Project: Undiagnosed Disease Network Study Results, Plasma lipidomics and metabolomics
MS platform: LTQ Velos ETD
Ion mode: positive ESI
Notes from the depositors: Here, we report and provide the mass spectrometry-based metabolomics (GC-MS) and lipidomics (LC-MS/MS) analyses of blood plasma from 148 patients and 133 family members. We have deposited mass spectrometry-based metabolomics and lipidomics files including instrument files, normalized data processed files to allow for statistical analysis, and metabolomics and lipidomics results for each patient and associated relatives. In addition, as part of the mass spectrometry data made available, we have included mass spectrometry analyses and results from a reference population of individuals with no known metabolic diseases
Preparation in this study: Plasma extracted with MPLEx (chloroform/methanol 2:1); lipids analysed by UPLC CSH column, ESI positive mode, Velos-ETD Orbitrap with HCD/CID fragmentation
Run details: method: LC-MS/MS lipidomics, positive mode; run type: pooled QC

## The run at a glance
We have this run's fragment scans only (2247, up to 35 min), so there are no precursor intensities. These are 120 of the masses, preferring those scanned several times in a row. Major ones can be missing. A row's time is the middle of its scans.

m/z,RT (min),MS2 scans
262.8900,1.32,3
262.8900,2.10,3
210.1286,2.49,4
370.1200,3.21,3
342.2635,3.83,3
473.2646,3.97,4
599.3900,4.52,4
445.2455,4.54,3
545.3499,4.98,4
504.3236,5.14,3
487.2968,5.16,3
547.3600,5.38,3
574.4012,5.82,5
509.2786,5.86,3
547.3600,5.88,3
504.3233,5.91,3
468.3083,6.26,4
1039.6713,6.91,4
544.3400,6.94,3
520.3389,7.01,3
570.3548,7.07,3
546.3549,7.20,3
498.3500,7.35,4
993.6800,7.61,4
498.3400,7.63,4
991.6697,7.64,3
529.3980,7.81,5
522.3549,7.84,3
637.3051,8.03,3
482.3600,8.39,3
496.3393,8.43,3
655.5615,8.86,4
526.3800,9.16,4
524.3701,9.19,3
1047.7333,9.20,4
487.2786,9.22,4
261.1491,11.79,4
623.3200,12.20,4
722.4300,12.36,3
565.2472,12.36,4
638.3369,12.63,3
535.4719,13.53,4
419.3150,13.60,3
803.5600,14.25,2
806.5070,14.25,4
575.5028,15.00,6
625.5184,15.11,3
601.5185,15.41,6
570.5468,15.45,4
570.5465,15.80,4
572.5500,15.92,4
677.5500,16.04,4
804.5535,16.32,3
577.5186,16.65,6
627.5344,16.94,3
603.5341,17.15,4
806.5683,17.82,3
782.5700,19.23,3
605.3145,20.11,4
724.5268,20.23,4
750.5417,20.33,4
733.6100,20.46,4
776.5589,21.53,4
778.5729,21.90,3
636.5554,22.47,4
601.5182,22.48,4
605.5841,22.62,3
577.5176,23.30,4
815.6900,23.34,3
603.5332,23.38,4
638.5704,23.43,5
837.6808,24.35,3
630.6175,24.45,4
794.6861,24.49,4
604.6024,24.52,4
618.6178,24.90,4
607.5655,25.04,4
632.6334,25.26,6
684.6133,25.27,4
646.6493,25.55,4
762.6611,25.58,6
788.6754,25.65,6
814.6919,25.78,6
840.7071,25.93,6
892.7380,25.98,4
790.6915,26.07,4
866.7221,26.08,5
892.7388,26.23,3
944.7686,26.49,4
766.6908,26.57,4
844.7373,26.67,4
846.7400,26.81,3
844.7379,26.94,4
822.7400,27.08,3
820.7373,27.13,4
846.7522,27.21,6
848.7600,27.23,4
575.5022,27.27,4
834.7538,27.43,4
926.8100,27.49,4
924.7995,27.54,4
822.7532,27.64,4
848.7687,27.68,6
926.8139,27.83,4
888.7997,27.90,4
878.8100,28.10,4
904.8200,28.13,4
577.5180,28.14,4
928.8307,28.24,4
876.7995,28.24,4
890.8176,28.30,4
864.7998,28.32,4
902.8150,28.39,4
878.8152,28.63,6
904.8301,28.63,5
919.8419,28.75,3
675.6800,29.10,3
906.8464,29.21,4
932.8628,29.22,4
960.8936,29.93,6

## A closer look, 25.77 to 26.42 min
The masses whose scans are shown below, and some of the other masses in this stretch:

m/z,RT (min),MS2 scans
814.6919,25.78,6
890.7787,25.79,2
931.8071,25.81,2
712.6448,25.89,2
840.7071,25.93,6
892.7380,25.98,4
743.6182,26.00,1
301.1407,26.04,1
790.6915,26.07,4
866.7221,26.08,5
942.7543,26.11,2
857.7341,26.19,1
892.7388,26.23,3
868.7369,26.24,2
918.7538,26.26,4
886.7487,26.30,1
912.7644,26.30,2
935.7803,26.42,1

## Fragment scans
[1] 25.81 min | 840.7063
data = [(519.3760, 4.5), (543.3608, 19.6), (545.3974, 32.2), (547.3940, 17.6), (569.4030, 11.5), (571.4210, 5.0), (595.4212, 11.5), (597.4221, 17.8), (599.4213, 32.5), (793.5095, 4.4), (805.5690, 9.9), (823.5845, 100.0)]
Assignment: The ion is C53H94NO6+. This scan alone may not settle the call. Much of the strong signal is not assigned to this ion.

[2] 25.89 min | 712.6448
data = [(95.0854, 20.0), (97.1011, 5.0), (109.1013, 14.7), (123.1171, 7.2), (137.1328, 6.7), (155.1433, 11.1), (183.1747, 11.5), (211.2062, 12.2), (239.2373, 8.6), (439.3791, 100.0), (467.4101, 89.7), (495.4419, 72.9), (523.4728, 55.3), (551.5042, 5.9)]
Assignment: Level 3: TG 40:0 | C43H82O6 | [M+NH4]+.
Peak assignments:
551.5042 C35H67O4+ loss of C8H19NO2
523.4728 C33H63O4+ loss of C10H23NO2
495.4419 C31H59O4+
467.4101 C29H55O4+
439.3791 C27H51O4+
239.2373 C16H31O+
211.2062 C14H27O+
183.1747 C12H23O+
155.1433 C10H19O+
137.1328 C10H17+
123.1171 C9H15+
109.1013 C8H13+
97.1011 C7H13+
95.0854 C7H11+

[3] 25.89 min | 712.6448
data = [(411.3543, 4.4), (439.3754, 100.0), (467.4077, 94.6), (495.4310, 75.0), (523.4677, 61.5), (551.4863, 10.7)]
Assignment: The ion is C43H86NO6+.

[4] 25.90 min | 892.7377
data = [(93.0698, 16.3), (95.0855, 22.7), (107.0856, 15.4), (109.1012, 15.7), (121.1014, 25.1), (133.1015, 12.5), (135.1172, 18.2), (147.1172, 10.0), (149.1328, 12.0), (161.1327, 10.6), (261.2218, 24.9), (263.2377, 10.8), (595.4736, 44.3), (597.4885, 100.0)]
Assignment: Lipid: TG 54:8 (C57H94O6, [M+NH4]+). Sum composition; the individual chains are not resolved.
Peak assignments:
597.4885 C39H65O4+
595.4736 C39H63O4+
263.2377 C18H31O+
261.2218 C18H29O+
161.1327 C12H17+
149.1328 C11H17+
147.1172 C11H15+
135.1172 C10H15+
133.1015 C10H13+
121.1014 C9H13+
109.1012 C8H13+
107.0856 C8H11+
95.0855 C7H11+
93.0698 C7H9+

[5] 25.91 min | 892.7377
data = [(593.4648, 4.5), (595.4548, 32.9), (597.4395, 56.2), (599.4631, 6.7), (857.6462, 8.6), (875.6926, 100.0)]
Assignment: Tentative composition C57H98NO6+.

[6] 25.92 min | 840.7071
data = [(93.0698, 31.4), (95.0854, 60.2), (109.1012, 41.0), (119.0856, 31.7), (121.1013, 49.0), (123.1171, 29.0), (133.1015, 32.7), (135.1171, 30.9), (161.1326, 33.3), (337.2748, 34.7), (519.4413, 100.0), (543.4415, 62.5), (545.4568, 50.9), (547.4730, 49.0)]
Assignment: Level 3: TG 50:6 | C53H90O6 | [M+NH4]+. Only the total of carbons and double bonds is known.
Peak assignments:
547.4730 C35H63O4+
545.4568 C35H61O4+
543.4415 C35H59O4+
519.4413 C33H59O4+
337.2748 C21H37O3+
161.1326 C12H17+
135.1171 C10H15+
133.1015 C10H13+
123.1171 C9H15+
121.1013 C9H13+
119.0856 C9H11+
109.1012 C8H13+
95.0854 C7H11+
93.0698 C7H9+

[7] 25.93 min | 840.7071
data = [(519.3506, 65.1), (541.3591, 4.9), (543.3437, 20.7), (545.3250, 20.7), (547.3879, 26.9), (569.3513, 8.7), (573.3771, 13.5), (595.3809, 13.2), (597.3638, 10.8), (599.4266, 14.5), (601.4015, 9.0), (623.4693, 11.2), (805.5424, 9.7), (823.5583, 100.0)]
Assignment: Tentative composition C53H94NO6+. Much of the strong signal is not assigned to this ion.

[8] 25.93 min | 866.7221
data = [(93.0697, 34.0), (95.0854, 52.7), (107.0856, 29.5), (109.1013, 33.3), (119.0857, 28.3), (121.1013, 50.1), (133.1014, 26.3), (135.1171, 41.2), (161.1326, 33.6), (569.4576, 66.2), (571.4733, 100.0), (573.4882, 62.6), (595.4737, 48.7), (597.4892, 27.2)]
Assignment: [M+NH4]+ of TG 52:7, C55H92O6 (rule-based lipid annotation).
Peak assignments:
597.4892 C39H65O4+
595.4737 C39H63O4+
573.4882 C37H65O4+
571.4733 C37H63O4+
569.4576 C37H61O4+
161.1326 C12H17+
135.1171 C10H15+
133.1014 C10H13+
121.1013 C9H13+
119.0857 C9H11+
109.1013 C8H13+
107.0856 C8H11+
95.0854 C7H11+
93.0697 C7H9+

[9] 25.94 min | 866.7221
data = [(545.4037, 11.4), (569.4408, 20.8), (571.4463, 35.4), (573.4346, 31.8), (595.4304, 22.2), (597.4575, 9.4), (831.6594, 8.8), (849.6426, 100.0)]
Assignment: Tentative composition C55H96NO6+. Much of the strong signal is not assigned to this ion.

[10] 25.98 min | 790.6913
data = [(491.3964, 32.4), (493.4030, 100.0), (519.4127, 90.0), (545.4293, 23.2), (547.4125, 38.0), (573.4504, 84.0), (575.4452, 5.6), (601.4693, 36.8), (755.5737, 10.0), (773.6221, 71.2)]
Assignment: The ion is C49H92NO6+. This scan alone may not settle the call. Much of the strong signal is not assigned to this ion.

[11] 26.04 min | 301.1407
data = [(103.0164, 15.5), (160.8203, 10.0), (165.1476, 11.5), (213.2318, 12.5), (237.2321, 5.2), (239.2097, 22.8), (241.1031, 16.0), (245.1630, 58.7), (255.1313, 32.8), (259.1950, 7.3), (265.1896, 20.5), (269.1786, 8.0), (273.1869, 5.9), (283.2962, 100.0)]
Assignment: The ion is C16H22NaO4+. Another ion of the same compound would help confirm this. Much of the strong signal is not assigned to this ion.

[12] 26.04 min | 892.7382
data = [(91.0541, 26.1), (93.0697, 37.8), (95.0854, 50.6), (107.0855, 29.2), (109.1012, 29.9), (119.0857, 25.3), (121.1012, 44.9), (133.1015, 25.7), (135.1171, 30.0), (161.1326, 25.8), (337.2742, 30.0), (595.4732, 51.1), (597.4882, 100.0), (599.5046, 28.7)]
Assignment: Lipid: TG 54:8 (C57H94O6, [M+NH4]+). Sum composition; the individual chains are not resolved.
Peak assignments:
599.5046 C39H67O4+
597.4882 C39H65O4+
595.4732 C39H63O4+
337.2742 C21H37O3+
161.1326 C12H17+
135.1171 C10H15+
133.1015 C10H13+
121.1012 C9H13+
119.0857 C9H11+
109.1012 C8H13+
107.0855 C8H11+
95.0854 C7H11+
93.0697 C7H9+
91.0541 C7H7+

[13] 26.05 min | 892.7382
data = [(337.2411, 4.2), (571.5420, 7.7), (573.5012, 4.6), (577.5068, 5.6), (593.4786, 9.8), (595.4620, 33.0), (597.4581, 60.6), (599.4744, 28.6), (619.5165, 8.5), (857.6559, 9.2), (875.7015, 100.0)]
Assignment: Tentative composition C57H98NO6+.

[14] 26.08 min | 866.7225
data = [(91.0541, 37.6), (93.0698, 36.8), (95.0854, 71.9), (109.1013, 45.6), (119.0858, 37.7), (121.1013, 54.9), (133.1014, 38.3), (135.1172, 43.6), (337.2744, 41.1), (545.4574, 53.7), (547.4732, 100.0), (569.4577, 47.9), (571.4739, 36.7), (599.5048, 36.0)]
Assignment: Level 3: TG 52:7 | C55H92O6 | [M+NH4]+.
Peak assignments:
599.5048 C39H67O4+
571.4739 C37H63O4+
569.4577 C37H61O4+
547.4732 C35H63O4+
545.4574 C35H61O4+
337.2744 C21H37O3+
135.1172 C10H15+
133.1014 C10H13+
121.1013 C9H13+
119.0858 C9H11+
109.1013 C8H13+
95.0854 C7H11+
93.0698 C7H9+
91.0541 C7H7+

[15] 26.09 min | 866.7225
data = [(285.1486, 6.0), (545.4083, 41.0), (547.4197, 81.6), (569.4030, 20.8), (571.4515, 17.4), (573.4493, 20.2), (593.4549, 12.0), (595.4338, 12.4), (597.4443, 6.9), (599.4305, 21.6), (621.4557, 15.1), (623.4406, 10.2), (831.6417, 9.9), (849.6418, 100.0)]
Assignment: Tentative composition C55H96NO6+.

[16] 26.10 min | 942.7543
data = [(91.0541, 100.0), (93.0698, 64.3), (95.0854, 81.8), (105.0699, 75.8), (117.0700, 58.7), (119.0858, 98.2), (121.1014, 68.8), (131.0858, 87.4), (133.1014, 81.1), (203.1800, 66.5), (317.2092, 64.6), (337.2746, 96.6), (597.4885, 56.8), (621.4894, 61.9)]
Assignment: triacylglycerol; TG 58:11; C61H96O6; [M+NH4]+.
Peak assignments:
621.4894 C41H65O4+
597.4885 C39H65O4+
337.2746 C21H37O3+
203.1800 C15H23+
133.1014 C10H13+
131.0858 C10H11+
121.1014 C9H13+
119.0858 C9H11+
117.0700 C9H9+
105.0699 C8H9+
95.0854 C7H11+
93.0698 C7H9+
91.0541 C7H7+

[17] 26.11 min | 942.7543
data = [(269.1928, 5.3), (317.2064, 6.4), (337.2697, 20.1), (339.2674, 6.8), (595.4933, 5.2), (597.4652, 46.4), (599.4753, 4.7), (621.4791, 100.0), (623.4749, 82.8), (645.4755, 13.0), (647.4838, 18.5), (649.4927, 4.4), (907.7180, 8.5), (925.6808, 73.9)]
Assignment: Tentative composition C61H100NO6+.

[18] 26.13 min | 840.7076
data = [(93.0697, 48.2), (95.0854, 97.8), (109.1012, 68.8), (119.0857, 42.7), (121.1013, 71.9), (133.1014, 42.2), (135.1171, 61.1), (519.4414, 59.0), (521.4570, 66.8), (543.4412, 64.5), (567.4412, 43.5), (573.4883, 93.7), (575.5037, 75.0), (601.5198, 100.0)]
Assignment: Level 3: TG 50:6 | C53H90O6 | [M+NH4]+. Sum composition; the individual chains are not resolved.
Peak assignments:
601.5198 C39H69O4+
575.5037 C37H67O4+
573.4883 C37H65O4+
567.4412 C37H59O4+
543.4412 C35H59O4+
521.4570 C33H61O4+
519.4414 C33H59O4+
135.1171 C10H15+
133.1014 C10H13+
121.1013 C9H13+
119.0857 C9H11+
109.1012 C8H13+
95.0854 C7H11+
93.0697 C7H9+

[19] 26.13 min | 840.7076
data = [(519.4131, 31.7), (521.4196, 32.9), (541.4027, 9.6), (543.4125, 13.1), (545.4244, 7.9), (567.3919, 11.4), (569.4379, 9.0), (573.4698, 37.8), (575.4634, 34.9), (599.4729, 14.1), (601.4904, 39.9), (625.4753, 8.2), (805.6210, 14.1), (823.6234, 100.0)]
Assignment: Tentative composition C53H94NO6+. Much of the strong signal is not assigned to this ion.

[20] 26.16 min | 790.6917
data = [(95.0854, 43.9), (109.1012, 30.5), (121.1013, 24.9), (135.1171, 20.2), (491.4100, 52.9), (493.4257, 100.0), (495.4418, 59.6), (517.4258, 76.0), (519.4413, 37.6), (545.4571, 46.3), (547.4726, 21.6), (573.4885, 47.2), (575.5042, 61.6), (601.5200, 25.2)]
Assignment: triacylglycerol; TG 46:3; C49H88O6; [M+NH4]+. Sum composition; the individual chains are not resolved.
Peak assignments:
601.5200 C39H69O4+ loss of C10H23NO2
575.5042 C37H67O4+
573.4885 C37H65O4+
547.4726 C35H63O4+
545.4571 C35H61O4+
519.4413 C33H59O4+
517.4258 C33H57O4+
495.4418 C31H59O4+
493.4257 C31H57O4+
491.4100 C31H55O4+
135.1171 C10H15+
121.1013 C9H13+
109.1012 C8H13+
95.0854 C7H11+

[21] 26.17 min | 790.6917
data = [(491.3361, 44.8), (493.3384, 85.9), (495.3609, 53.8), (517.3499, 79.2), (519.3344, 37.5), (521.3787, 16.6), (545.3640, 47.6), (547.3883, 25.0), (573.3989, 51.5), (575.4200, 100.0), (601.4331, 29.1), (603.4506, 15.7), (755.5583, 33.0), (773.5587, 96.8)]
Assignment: Tentative composition C49H92NO6+. Much of the strong signal is not assigned to this ion.

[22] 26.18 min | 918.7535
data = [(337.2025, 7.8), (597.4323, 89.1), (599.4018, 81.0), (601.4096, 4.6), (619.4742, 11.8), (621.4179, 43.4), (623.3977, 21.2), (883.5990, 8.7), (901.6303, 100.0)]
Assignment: Tentative composition C59H100NO6+. This scan alone may not settle the call. Much of the strong signal is not assigned to this ion.

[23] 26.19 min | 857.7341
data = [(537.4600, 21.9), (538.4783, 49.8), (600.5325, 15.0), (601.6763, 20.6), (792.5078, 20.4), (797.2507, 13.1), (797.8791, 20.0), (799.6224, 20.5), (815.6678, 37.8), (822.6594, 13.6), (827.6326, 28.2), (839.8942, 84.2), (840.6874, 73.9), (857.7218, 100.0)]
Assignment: Tentative composition C53H97N2O6+. Another ion of the same compound would help confirm this.

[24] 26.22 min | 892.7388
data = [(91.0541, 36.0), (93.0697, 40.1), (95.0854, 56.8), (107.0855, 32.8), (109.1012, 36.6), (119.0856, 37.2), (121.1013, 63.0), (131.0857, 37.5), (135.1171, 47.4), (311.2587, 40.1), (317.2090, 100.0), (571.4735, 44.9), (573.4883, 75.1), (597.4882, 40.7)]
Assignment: Level 3: TG 54:8 | C57H94O6 | [M+NH4]+. Sum composition; the individual chains are not resolved.
Peak assignments:
597.4882 C39H65O4+
573.4883 C37H65O4+
571.4735 C37H63O4+
311.2587 C19H35O3+
135.1171 C10H15+
131.0857 C10H11+
121.1013 C9H13+
119.0856 C9H11+
109.1012 C8H13+
107.0855 C8H11+
95.0854 C7H11+
93.0697 C7H9+
91.0541 C7H7+

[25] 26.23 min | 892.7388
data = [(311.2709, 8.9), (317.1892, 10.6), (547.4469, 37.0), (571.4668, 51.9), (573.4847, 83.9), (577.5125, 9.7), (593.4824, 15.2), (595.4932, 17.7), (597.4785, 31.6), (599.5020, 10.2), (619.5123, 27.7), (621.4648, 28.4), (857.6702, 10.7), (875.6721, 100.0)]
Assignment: The ion is C57H98NO6+.

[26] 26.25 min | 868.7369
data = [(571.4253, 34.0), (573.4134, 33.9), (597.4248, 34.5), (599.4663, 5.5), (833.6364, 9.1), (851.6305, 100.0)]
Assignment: The ion is C55H98NO6+. This scan alone may not settle the call. Much of the strong signal is not assigned to this ion.

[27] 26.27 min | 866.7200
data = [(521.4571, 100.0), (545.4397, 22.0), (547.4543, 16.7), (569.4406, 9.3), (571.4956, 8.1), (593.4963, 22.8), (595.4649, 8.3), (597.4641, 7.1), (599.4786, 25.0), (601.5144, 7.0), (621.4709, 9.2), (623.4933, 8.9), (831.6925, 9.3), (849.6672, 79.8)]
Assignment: Likely formula C55H92O6 ([M+NH4]+, ion C55H96NO6+).

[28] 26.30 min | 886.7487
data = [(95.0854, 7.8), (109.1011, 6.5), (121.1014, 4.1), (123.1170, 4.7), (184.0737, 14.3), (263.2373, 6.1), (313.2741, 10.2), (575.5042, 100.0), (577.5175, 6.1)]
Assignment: Likely formula C55H96O7 ([M+NH4]+, ion C55H100NO7+). Likely class: Glycerolipids.
Peak assignments:
577.5175 C37H69O4+
575.5042 C37H67O4+
313.2741 C19H37O3+
263.2373 C18H31O+
123.1170 C9H15+
121.1014 C9H13+
109.1011 C8H13+
95.0854 C7H11+

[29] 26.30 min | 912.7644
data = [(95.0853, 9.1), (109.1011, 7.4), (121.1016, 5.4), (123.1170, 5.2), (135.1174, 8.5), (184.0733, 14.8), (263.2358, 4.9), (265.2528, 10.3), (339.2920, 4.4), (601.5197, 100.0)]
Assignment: Tentative composition C57H102NO7+.
Peak assignments:
601.5197 C39H69O4+
265.2528 C18H33O+
135.1174 C10H15+
123.1170 C9H15+
121.1016 C9H13+
109.1011 C8H13+
95.0853 C7H11+

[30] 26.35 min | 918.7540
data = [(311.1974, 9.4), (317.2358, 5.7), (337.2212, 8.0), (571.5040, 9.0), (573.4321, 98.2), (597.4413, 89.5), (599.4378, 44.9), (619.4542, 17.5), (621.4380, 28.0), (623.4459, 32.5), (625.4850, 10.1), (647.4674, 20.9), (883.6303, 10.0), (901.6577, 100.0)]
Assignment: Tentative composition C59H100NO6+.
Peak assignments:
647.4674 C42H63O5+
625.4850 C40H65O5+
621.4380 C39H59NO5+•
597.4413 C37H59NO5+•
573.4321 C39H57O3+

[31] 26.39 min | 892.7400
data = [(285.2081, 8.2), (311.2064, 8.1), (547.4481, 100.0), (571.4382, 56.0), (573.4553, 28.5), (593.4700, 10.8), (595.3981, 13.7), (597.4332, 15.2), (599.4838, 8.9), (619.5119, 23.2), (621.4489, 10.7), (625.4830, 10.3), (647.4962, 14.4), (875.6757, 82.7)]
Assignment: Tentative composition C57H98NO6+. This scan alone may not settle the call.

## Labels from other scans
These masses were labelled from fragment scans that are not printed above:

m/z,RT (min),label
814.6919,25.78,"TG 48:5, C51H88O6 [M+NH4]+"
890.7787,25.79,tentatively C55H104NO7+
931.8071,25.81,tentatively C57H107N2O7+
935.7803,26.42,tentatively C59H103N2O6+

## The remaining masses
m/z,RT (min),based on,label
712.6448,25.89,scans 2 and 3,"TG 40:0, C43H82O6 [M+NH4]+"
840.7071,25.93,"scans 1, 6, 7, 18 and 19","TG 50:6, C53H90O6 [M+NH4]+"
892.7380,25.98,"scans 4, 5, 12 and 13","TG 54:8, C57H94O6 [M+NH4]+"
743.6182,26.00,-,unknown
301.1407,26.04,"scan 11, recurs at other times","probably C16H22NaO4+ (the spectrum may be mixed) (perhaps background, or a peak's tail)"
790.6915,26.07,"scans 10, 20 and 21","TG 46:3, C49H88O6 [M+NH4]+"
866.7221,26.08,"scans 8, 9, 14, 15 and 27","TG 52:7, C55H92O6 [M+NH4]+"
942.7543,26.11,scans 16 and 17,"TG 58:11, C61H96O6 [M+NH4]+"
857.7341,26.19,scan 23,tentatively C53H97N2O6+
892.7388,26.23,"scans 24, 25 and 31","TG 54:8, C57H94O6 [M+NH4]+"
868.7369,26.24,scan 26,probably C55H98NO6+ (the spectrum may be mixed)
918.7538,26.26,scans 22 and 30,tentatively C59H100NO6+ (the spectrum may be mixed)
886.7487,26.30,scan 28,probably C55H96O7 [M+NH4]+
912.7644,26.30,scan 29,tentatively C57H102NO7+